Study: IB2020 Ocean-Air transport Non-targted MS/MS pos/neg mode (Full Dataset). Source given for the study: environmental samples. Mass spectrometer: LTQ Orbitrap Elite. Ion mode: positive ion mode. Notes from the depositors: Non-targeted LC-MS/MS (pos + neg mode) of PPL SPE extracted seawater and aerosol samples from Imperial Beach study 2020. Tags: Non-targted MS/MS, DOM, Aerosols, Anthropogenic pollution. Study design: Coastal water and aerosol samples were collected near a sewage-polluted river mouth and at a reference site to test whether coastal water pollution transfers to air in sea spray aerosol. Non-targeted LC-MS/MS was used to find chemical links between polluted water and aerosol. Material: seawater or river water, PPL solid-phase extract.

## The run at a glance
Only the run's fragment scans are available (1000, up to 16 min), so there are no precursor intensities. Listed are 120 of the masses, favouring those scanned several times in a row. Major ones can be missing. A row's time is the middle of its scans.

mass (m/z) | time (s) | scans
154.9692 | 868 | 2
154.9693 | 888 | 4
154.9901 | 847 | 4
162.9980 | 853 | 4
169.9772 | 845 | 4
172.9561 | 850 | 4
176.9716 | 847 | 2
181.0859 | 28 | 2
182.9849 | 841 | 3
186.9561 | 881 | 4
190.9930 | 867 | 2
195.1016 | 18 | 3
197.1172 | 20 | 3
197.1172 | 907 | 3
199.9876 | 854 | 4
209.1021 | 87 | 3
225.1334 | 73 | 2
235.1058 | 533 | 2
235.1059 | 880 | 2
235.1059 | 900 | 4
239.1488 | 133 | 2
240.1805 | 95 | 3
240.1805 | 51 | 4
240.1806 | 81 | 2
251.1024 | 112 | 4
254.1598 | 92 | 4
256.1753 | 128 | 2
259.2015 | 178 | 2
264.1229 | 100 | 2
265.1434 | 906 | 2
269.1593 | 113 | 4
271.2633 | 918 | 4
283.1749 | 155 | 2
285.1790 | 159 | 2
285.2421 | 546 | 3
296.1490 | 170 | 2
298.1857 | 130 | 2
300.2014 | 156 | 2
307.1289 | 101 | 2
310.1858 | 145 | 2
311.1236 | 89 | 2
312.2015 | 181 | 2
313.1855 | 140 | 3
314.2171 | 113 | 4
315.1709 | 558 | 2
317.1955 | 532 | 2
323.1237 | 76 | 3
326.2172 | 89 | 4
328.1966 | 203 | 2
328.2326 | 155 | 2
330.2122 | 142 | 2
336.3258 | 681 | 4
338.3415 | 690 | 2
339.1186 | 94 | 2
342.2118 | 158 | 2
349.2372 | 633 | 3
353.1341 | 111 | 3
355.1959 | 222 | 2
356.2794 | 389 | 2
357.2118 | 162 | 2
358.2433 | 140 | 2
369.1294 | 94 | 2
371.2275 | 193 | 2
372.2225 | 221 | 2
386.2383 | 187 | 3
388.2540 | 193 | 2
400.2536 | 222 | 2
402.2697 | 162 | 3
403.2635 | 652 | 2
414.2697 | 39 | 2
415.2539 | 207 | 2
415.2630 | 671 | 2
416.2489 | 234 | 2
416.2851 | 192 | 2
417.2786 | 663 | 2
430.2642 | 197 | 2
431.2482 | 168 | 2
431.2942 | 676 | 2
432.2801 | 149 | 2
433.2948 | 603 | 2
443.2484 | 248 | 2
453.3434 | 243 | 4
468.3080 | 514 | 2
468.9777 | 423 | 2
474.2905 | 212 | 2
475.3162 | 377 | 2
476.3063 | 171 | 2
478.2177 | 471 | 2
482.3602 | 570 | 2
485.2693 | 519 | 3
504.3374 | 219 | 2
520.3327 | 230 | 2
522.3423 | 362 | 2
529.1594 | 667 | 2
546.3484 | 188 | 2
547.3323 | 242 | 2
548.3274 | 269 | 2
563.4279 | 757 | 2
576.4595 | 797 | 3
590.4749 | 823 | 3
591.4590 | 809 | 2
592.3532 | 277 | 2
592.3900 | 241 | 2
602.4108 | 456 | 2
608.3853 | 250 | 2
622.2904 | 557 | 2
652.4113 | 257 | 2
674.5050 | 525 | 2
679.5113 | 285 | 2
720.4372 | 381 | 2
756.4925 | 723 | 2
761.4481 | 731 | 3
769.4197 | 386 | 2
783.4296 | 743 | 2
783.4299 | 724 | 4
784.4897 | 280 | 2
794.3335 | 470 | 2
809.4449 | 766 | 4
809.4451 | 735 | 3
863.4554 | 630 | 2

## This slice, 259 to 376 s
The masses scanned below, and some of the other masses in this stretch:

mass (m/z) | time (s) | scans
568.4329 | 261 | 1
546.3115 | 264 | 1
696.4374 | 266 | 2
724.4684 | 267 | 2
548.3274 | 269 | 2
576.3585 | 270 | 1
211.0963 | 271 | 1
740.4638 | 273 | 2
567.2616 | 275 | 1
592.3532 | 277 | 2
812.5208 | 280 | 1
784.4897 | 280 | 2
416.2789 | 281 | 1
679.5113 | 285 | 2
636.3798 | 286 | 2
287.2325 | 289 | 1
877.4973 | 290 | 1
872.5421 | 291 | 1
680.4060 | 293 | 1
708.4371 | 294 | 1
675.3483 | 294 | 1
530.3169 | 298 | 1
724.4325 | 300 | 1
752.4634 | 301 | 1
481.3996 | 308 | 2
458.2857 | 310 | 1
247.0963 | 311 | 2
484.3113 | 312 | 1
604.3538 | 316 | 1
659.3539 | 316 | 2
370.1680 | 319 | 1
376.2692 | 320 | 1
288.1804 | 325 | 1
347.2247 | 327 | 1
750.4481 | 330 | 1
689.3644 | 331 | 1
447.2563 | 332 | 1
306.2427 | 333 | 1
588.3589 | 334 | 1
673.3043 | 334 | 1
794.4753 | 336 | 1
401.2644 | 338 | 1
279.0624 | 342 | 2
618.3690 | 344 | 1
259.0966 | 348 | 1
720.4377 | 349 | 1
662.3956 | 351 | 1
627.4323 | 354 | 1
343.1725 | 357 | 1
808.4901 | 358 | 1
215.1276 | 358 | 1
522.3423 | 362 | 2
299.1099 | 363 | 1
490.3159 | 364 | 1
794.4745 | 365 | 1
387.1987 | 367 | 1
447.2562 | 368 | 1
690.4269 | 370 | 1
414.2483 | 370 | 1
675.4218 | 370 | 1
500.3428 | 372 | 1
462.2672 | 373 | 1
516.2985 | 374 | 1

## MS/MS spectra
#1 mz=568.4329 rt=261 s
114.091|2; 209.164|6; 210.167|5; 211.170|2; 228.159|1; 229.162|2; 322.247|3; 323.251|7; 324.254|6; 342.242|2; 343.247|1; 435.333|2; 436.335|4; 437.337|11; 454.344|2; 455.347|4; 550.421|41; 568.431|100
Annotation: Losses from the precursor: H2O to 550.421. Ranked ion formulas (unconfirmed): C31H58N3O6+, score 0.16.

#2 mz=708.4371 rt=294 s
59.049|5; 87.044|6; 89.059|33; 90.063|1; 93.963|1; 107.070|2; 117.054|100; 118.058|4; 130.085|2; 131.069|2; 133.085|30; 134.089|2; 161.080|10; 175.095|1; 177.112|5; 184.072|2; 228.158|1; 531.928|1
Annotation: Likely formula C31H62O16 ([M+NH4]+, ion C31H66NO16+). Confidence 0.78.
Peak assignments: m/z 59.049 C3H7O+ | m/z 87.044 C4H7O2+ | m/z 89.059 C4H9O2+ | m/z 117.054 C5H9O3+ | m/z 133.085 C6H13O3+ | m/z 161.080 C7H13O4+ | m/z 177.112 C8H17O4+
Chance of each structure for C31H62O16 [M+NH4]+: CCOCCOCCOCCOCCOCCOCCOCCOCCOCCOCCOCCOCCOCCOCC(=O)OC (in silico) (0.07) | CCOC(=O)CCOCCOCCOCCOCCOCCOCCOCCOCCOCCOCCOCCOCCOCCO (in silico) (0.06) | OCCOCCOCCOCCOCCOCCOCCOCCOCCOCCOCCOCCOCCOCCOCC1CO1 (0.03) | none of these (0.84)

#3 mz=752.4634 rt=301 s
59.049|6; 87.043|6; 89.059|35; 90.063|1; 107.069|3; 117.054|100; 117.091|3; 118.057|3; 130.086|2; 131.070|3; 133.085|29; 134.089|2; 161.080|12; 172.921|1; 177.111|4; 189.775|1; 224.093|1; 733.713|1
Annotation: Tentative composition C33H70NO17+. Confidence 0.67.
Peak assignments: m/z 59.049 C3H7O+ | m/z 87.043 C4H7O2+ | m/z 89.059 C4H9O2+ | m/z 117.054 C5H9O3+ | m/z 133.085 C6H13O3+ | m/z 161.080 C7H13O4+ | m/z 177.111 C8H17O4+

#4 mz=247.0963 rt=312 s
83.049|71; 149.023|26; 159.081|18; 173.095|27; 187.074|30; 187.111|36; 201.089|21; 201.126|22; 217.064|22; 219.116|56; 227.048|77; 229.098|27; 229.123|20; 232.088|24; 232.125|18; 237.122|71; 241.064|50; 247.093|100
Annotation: Tentative composition C14H15O4+.

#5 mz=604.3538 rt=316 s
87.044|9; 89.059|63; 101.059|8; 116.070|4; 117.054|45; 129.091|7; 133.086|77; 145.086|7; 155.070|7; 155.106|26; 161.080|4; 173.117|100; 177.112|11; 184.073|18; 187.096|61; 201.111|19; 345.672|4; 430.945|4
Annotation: Tentative composition C26H54NO14+. Confidence 0.58.
Peak assignments: m/z 87.044 C4H7O2+ | m/z 89.059 C4H9O2+ | m/z 101.059 C5H9O2+ | m/z 117.054 C5H9O3+ | m/z 129.091 C7H13O2+ | m/z 133.086 C6H13O3+ | m/z 145.086 C7H13O3+ | m/z 155.070 C8H11O3+ | m/z 155.106 C9H15O2+ | m/z 161.080 C7H13O4+ | m/z 173.117 C9H17O3+ | m/z 177.112 C8H17O4+ | m/z 187.096 C9H15O4+ | m/z 201.111 C10H17O4+

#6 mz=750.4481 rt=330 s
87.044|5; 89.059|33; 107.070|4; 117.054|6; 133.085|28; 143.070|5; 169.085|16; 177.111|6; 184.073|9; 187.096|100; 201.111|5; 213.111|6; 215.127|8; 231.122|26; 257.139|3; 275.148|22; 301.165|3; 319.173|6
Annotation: Likely formula C33H64O17 ([M+NH4]+, ion C33H68NO17+). Confidence 0.86.
Peak assignments: m/z 87.044 C4H7O2+ | m/z 89.059 C4H9O2+ | m/z 117.054 C5H9O3+ | m/z 133.085 C6H13O3+ | m/z 143.070 C7H11O3+ | m/z 169.085 C9H13O3+ | m/z 177.111 C8H17O4+ | m/z 187.096 C9H15O4+ | m/z 201.111 C10H17O4+ | m/z 213.111 C11H17O4+ | m/z 215.127 C11H19O4+ | m/z 231.122 C11H19O5+ | m/z 275.148 C13H23O6+
Chance of each structure for C33H64O17 [M+NH4]+: O=C(O)CCCCCC(=O)OCCOCCOCCOCCOCCOCCOCCOCCOCCOCCOCCOCCOCCO (in silico) (0.11) | CC(OCCOCCOCCOCCOCCOCCOCCOCCOCCOCCOCCOCCOCCOCCO)=C(C)C(=O)O (0.04) | none of these (0.85)

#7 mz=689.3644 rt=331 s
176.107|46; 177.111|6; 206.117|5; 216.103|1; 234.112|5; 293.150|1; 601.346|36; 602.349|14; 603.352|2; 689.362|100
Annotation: Ranked ion formulas (unconfirmed): C36H53N2O11+, score 0.26.

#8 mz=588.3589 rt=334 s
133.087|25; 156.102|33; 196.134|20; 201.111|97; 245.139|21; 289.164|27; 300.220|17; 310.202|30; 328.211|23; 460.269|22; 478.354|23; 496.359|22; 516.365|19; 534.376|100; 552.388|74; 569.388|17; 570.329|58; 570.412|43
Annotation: Ion formula C26H54NO13+; adduct and structure open. A better scan would help confirm this.

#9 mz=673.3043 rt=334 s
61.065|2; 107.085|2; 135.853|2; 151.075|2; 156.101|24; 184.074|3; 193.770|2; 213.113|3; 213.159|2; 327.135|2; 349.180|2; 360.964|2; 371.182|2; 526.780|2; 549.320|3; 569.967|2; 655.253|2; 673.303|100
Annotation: By mass alone: 156.101 C8H14NO2+, 107.085 C8H11+, 61.065 C3H9O+.

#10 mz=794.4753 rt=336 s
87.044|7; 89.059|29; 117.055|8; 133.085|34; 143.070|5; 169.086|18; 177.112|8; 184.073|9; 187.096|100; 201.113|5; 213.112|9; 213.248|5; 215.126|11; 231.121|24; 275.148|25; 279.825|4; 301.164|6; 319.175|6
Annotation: Likely formula C35H68O18 ([M+NH4]+, ion C35H72NO18+). Confidence 0.80.
Peak assignments: m/z 87.044 C4H7O2+ | m/z 89.059 C4H9O2+ | m/z 117.055 C5H9O3+ | m/z 133.085 C6H13O3+ | m/z 143.070 C7H11O3+ | m/z 169.086 C9H13O3+ | m/z 177.112 C8H17O4+ | m/z 187.096 C9H15O4+ | m/z 213.112 C11H17O4+ | m/z 215.126 C11H19O4+ | m/z 231.121 C11H19O5+ | m/z 275.148 C13H23O6+ | m/z 301.164 C15H25O6+

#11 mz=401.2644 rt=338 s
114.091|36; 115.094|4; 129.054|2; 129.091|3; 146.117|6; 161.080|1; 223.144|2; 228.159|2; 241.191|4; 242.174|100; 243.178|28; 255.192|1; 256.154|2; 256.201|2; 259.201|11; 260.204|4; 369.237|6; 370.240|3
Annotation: Likely formula C20H36N2O6 ([M+H]+, ion C20H37N2O6+). Confidence 0.99. Likely class: Fatty Acyls.
Peak assignments: m/z 114.091 C6H12NO+ | m/z 146.117 C7H16NO2+ | m/z 241.191 C13H25N2O2+ | m/z 242.174 C13H24NO3+ | m/z 259.201 C13H27N2O3+ | m/z 369.237 C19H33N2O5+ loss of CH4O
Chance of each structure for C20H36N2O6 [M+H]+: COC(=O)CCCCCNC(=O)CCCCCNC(=O)CCCCC(=O)OC (in silico) (0.14) | none of these (0.86)

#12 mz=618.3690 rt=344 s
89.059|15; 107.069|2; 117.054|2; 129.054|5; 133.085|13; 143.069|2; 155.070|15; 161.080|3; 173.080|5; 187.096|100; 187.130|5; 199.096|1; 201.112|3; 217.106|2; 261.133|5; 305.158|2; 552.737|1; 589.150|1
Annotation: Likely formula C27H52O14 ([M+NH4]+, ion C27H56NO14+). Confidence 0.98.
Peak assignments: m/z 89.059 C4H9O2+ | m/z 129.054 C6H9O3+ | m/z 133.085 C6H13O3+ | m/z 155.070 C8H11O3+ | m/z 173.080 C8H13O4+ | m/z 187.096 C9H15O4+ | m/z 261.133 C12H21O6+
Chance of each structure for C27H52O14 [M+NH4]+: COC(=O)CCCCC(=O)OCCOCCOCCOCCOCCOCCOCCOCCOCCOCCO (in silico) (0.09) | COCCOCCOCCOCCOCCOCCOCCOCCOCCOCCOC(=O)CCCCC(=O)O (0.08) | none of these (0.83)

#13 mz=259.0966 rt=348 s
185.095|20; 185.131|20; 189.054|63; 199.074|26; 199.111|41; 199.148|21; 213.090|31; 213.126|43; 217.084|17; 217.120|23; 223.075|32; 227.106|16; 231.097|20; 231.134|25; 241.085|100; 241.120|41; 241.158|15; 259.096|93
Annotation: Ion formula C15H15O4+; adduct and structure open. A better scan would help confirm this. Confidence 0.98.
Peak assignments: m/z 185.095 C13H13O+ loss of C2H2O3 | m/z 189.054 C11H9O3+ loss of C4H6O | m/z 199.074 C13H11O2+ loss of C2H4O2 | m/z 213.090 C14H13O2+ loss of CH2O2 | m/z 217.084 C13H13O3+ loss of C2H2O | m/z 223.075 C15H11O2+ loss of 2 H2O | m/z 241.085 C15H13O3+ loss of H2O | m/z 259.096 precursor
Chance of each structure for C15H14O4 [M+H]+: Isorhapontigenin, COc1cc(C=Cc2cc(O)cc(O)c2)ccc1O (0.07) | Rhapontigenin, COc1ccc(C=Cc2cc(O)cc(O)c2)cc1O (0.05) | none of these (0.88)

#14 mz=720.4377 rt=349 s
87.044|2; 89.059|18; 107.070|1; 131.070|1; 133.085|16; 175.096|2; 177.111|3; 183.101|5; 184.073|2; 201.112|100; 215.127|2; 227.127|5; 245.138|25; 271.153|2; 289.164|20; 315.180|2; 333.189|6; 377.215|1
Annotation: Likely formula C32H62O16 ([M+NH4]+, ion C32H66NO16+). Confidence 0.91.
Peak assignments: m/z 89.059 C4H9O2+ | m/z 133.085 C6H13O3+ | m/z 183.101 C10H15O3+ | m/z 201.112 C10H17O4+ | m/z 227.127 C12H19O4+ | m/z 245.138 C12H21O5+ | m/z 289.164 C14H25O6+ | m/z 333.189 C16H29O7+
Chance of each structure for C32H62O16 [M+NH4]+: O=C(CCCCCCC(=O)OCCOCCOCCOCCOCCOCCO)OCCOCCOCCOCCOCCOCCO (in silico) (0.08) | O=C(O)CCCCCCC(=O)OCCOCCOCCOCCOCCOCCOCCOCCOCCOCCOCCOCCO (in silico) (0.08) | none of these (0.84)

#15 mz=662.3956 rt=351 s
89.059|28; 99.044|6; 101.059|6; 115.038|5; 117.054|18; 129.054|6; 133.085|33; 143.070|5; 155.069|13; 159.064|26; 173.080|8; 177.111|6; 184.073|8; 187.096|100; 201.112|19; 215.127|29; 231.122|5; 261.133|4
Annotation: Likely formula C29H56O15 ([M+NH4]+, ion C29H60NO15+). A better scan would help confirm this. Confidence 0.90.
Peak assignments: m/z 89.059 C4H9O2+ | m/z 99.044 C5H7O2+ | m/z 101.059 C5H9O2+ | m/z 115.038 C5H7O3+ | m/z 117.054 C5H9O3+ | m/z 129.054 C6H9O3+ | m/z 133.085 C6H13O3+ | m/z 143.070 C7H11O3+ | m/z 155.069 C8H11O3+ | m/z 159.064 C7H11O4+ | m/z 173.080 C8H13O4+ | m/z 177.111 C8H17O4+ | m/z 187.096 C9H15O4+ | m/z 201.112 C10H17O4+ | m/z 215.127 C11H19O4+ | m/z 231.122 C11H19O5+ | m/z 261.133 C12H21O6+
Chance of each structure for C29H56O15 [M+NH4]+: COC(=O)CCCCC(=O)OCCOCCOCCOCCOCCOCCOCCOCCOCCOCCOCCO (in silico) (0.14) | COCCOCCOCCOCCOCCOCCOCCOCCOCCOCCOCCOC(=O)CCCCC(=O)O (0.05) | none of these (0.81)

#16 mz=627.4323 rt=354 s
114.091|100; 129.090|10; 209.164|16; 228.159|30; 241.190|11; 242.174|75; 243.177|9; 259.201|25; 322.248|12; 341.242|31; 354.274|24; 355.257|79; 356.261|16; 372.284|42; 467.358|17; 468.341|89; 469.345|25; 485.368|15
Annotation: [M+H]+ of C32H58N4O8; best candidate, uncertain: COC(=O)CCCCCNC(=O)CCCCCNC(=O)CCCCCNC(=O)CCCCCNC(=O)CCCCC(=O)OC. Confidence 0.52. Likely class: Fatty Acyls.
Peak assignments: m/z 114.091 C6H12NO+ | m/z 129.090 C7H13O2+ | m/z 209.164 C12H21N2O+ | m/z 228.159 C12H22NO3+ | m/z 241.190 C13H25N2O2+ | m/z 242.174 C13H24NO3+ | m/z 259.201 C13H27N2O3+ | m/z 322.248 C18H32N3O2+ | m/z 341.242 C18H33N2O4+ | m/z 354.274 C19H36N3O3+ | m/z 355.257 C19H35N2O4+ | m/z 372.284 C19H38N3O4+ | m/z 467.358 C25H47N4O4+ | m/z 468.341 C25H46N3O5+ | m/z 485.368 C25H49N4O5+
Chance of each structure for C32H58N4O8 [M+H]+: COC(=O)CCCCCNC(=O)CCCCCNC(=O)CCCCCNC(=O)CCCCCNC(=O)CCCCC(=O)OC (0.52) | none of these (0.48)

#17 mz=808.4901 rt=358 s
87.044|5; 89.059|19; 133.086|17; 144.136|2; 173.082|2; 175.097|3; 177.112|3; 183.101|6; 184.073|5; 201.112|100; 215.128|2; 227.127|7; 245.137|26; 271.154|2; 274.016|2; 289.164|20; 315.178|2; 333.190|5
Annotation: Likely formula C36H70O18 ([M+NH4]+, ion C36H74NO18+). Confidence 0.88.
Peak assignments: m/z 87.044 C4H7O2+ | m/z 89.059 C4H9O2+ | m/z 133.086 C6H13O3+ | m/z 183.101 C10H15O3+ | m/z 201.112 C10H17O4+ | m/z 227.127 C12H19O4+ | m/z 245.137 C12H21O5+ | m/z 289.164 C14H25O6+ | m/z 333.190 C16H29O7+
Chance of each structure for C36H70O18 [M+NH4]+: O=C(O)CCCCCCC(=O)OCCOCCOCCOCCOCCOCCOCCOCCOCCOCCOCCOCCOCCOCCO (in silico) (0.15) | O=C(CCCCCCC(=O)OCCOCCOCCOCCOCCOCCOCCO)OCCOCCOCCOCCOCCOCCOCCO (in silico) (0.05) | none of these (0.80)

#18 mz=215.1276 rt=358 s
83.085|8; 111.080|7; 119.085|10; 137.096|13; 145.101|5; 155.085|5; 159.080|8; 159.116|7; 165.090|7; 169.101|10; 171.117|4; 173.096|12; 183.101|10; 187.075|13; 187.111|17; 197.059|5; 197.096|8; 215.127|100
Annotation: Likely formula C11H18O4 ([M+H]+, ion C11H19O4+).

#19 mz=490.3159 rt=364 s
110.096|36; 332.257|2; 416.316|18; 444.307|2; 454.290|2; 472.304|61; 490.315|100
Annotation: Ion formula C28H44NO6+; adduct and structure open. Confidence 1.00.
Peak assignments: m/z 110.096 C7H12N+ | m/z 416.316 C26H42NO3+ loss of C2H2O3 | m/z 472.304 C28H42NO5+ loss of H2O | m/z 490.315 precursor
Chance of each structure for C28H43NO6 [M+H]+: Borrelidin, CC1CC(C)CC(C)C(O)C(C#N)=CC=CCC(C2CCCC2C(=O)O)OC(=O)CC(O)C(C)C1 (0.14) | none of these (0.86)

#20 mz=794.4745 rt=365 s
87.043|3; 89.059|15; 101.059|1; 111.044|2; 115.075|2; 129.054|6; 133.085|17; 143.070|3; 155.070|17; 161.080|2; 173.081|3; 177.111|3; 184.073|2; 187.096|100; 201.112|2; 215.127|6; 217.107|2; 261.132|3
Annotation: By mass alone: 155.070 C8H11O3+, 133.085 C6H13O3+, 129.054 C6H9O3+, 89.059 C4H9O2+. Possible markers: 133.085 (polyethylene glycol unit), 89.059 (polyethylene glycol unit).

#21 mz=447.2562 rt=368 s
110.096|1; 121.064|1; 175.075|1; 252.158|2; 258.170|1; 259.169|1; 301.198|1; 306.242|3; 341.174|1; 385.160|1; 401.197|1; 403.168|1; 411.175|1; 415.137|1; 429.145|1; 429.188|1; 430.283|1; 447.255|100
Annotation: Ion formula C20H40NaO9+; adduct and structure open. Another ion of the same compound would help confirm this.

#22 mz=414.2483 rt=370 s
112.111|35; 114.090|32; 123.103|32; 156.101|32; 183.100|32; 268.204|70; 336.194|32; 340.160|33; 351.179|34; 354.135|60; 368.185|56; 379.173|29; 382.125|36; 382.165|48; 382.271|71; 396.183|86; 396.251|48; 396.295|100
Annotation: Tentative composition C21H36NO7+. A better scan would help confirm this.

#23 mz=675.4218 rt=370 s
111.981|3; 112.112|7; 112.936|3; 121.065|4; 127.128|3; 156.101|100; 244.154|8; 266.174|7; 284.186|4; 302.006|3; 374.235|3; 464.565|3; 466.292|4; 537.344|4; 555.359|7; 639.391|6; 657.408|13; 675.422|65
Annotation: Tentative composition C37H59N2O9+. Another ion of the same compound would help confirm this. Confidence 0.51.
Peak assignments: m/z 112.112 C7H14N+ | m/z 121.065 C8H9O+ | m/z 156.101 C8H14NO2+ | m/z 244.154 C12H22NO4+ | m/z 266.174 C15H24NO3+ | m/z 657.408 C37H57N2O8+ loss of H2O | m/z 675.422 precursor

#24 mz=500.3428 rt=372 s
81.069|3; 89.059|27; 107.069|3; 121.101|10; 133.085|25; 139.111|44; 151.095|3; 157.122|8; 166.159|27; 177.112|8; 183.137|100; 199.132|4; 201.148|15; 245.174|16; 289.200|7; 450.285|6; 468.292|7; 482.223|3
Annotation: Ion formula C23H50NO10+; adduct and structure open. Confidence 0.99.
Peak assignments: m/z 89.059 C4H9O2+ | m/z 121.101 C9H13+ | m/z 133.085 C6H13O3+ | m/z 139.111 C9H15O+ | m/z 157.122 C9H17O2+ | m/z 166.159 C11H20N+ | m/z 177.112 C8H17O4+ | m/z 183.137 C11H19O2+ | m/z 201.148 C11H21O3+ | m/z 245.174 C13H25O4+

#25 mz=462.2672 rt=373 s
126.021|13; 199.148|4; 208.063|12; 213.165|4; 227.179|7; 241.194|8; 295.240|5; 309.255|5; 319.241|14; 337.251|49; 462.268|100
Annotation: Tentative composition C26H40NO4S+. Confidence 0.68.
Peak assignments: m/z 126.021 C2H8NO3S+ | m/z 199.148 C15H19+ | m/z 208.063 C7H14NO4S+ | m/z 227.179 C17H23+ | m/z 241.194 C18H25+ | m/z 295.240 C22H31+ | m/z 309.255 C23H33+ | m/z 319.241 C24H31+ | m/z 337.251 C24H33O+ | m/z 462.268 precursor

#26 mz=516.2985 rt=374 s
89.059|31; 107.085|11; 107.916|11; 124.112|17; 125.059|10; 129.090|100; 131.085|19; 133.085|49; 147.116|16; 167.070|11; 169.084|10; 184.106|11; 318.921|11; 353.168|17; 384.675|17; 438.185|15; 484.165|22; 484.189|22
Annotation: Tentative composition C26H46NO7S+. A better scan would help confirm this. Confidence 0.72.
Peak assignments: m/z 107.085 C8H11+ | m/z 124.112 C8H14N+ | m/z 125.059 C7H9O2+ | m/z 129.090 C7H13O2+ | m/z 131.085 C10H11+ | m/z 147.116 C11H15+ | m/z 167.070 C9H11O3+

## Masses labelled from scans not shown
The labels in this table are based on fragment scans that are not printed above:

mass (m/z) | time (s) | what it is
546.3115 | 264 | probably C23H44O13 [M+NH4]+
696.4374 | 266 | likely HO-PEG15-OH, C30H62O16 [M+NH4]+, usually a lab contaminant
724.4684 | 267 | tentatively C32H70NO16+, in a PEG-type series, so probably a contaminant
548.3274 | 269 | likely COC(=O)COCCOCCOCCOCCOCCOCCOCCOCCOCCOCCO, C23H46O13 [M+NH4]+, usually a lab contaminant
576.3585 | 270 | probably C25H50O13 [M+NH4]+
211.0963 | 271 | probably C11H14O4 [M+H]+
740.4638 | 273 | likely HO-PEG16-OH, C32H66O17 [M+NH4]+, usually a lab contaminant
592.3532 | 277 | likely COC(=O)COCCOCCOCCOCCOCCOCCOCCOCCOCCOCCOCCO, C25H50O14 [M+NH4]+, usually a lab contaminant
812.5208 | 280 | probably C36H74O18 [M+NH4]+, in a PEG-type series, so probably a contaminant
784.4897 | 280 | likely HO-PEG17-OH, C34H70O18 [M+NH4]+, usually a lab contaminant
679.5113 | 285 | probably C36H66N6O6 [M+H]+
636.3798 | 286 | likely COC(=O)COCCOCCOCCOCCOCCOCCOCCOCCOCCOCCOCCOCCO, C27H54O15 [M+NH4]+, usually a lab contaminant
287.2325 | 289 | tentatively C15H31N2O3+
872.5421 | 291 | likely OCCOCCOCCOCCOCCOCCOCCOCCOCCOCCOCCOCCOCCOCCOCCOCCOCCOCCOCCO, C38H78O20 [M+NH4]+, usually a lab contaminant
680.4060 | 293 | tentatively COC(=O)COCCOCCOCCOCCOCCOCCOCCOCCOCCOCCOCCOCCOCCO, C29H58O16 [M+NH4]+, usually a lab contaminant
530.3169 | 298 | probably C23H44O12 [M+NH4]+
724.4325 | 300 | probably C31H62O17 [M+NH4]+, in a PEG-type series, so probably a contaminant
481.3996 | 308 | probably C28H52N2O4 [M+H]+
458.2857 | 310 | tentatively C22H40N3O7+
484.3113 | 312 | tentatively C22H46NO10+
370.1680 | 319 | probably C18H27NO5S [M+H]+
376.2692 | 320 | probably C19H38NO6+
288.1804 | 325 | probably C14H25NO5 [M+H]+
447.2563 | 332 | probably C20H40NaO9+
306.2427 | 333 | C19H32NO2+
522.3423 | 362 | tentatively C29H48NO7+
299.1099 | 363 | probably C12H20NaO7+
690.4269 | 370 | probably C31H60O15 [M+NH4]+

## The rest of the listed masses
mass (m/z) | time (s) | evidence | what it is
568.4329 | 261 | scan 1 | unlabelled
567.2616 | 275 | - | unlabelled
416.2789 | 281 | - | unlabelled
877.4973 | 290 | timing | probably [M+Na]+ of the molecule that gives 872.5421 (C38H78O20), usually a lab contaminant
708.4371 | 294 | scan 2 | probably C31H62O16 [M+NH4]+
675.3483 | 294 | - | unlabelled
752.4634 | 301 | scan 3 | tentatively C33H70NO17+
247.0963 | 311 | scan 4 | tentatively C14H15O4+
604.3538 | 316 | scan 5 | tentatively C26H54NO14+
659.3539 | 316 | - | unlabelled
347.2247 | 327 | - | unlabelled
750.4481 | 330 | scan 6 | probably C33H64O17 [M+NH4]+
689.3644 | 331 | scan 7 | unlabelled
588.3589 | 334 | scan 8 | probably C26H54NO13+
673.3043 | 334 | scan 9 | unlabelled
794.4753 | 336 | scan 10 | probably C35H68O18 [M+NH4]+
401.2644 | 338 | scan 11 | probably C20H36N2O6 [M+H]+
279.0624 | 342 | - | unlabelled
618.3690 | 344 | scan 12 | probably C27H52O14 [M+NH4]+
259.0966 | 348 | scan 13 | probably C15H15O4+
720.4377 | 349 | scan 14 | probably C32H62O16 [M+NH4]+
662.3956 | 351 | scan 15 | probably C29H56O15 [M+NH4]+
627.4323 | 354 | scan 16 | tentatively COC(=O)CCCCCNC(=O)CCCCCNC(=O)CCCCCNC(=O)CCCCCNC(=O)CCCCC(=O)OC, C32H58N4O8 [M+H]+, usually a lab contaminant
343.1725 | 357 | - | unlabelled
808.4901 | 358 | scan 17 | probably C36H70O18 [M+NH4]+
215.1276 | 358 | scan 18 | probably C11H18O4 [M+H]+
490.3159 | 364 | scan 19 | C28H44NO6+
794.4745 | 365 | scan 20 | unlabelled
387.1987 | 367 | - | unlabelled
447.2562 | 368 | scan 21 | probably C20H40NaO9+
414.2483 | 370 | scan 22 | tentatively C21H36NO7+
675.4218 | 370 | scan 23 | tentatively C37H59N2O9+
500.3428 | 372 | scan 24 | C23H50NO10+
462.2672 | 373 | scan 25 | tentatively C26H40NO4S+
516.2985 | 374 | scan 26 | tentatively C26H46NO7S+

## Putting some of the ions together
- At 291 s, 2 masses probably come from one molecule, likely OCCOCCOCCOCCOCCOCCOCCOCCOCCOCCOCCOCCOCCOCCOCCOCCOCCOCCOCCO (C38H78O20), usually a lab contaminant: 872.5421 [M+NH4]+ and 877.4973 [M+Na]+.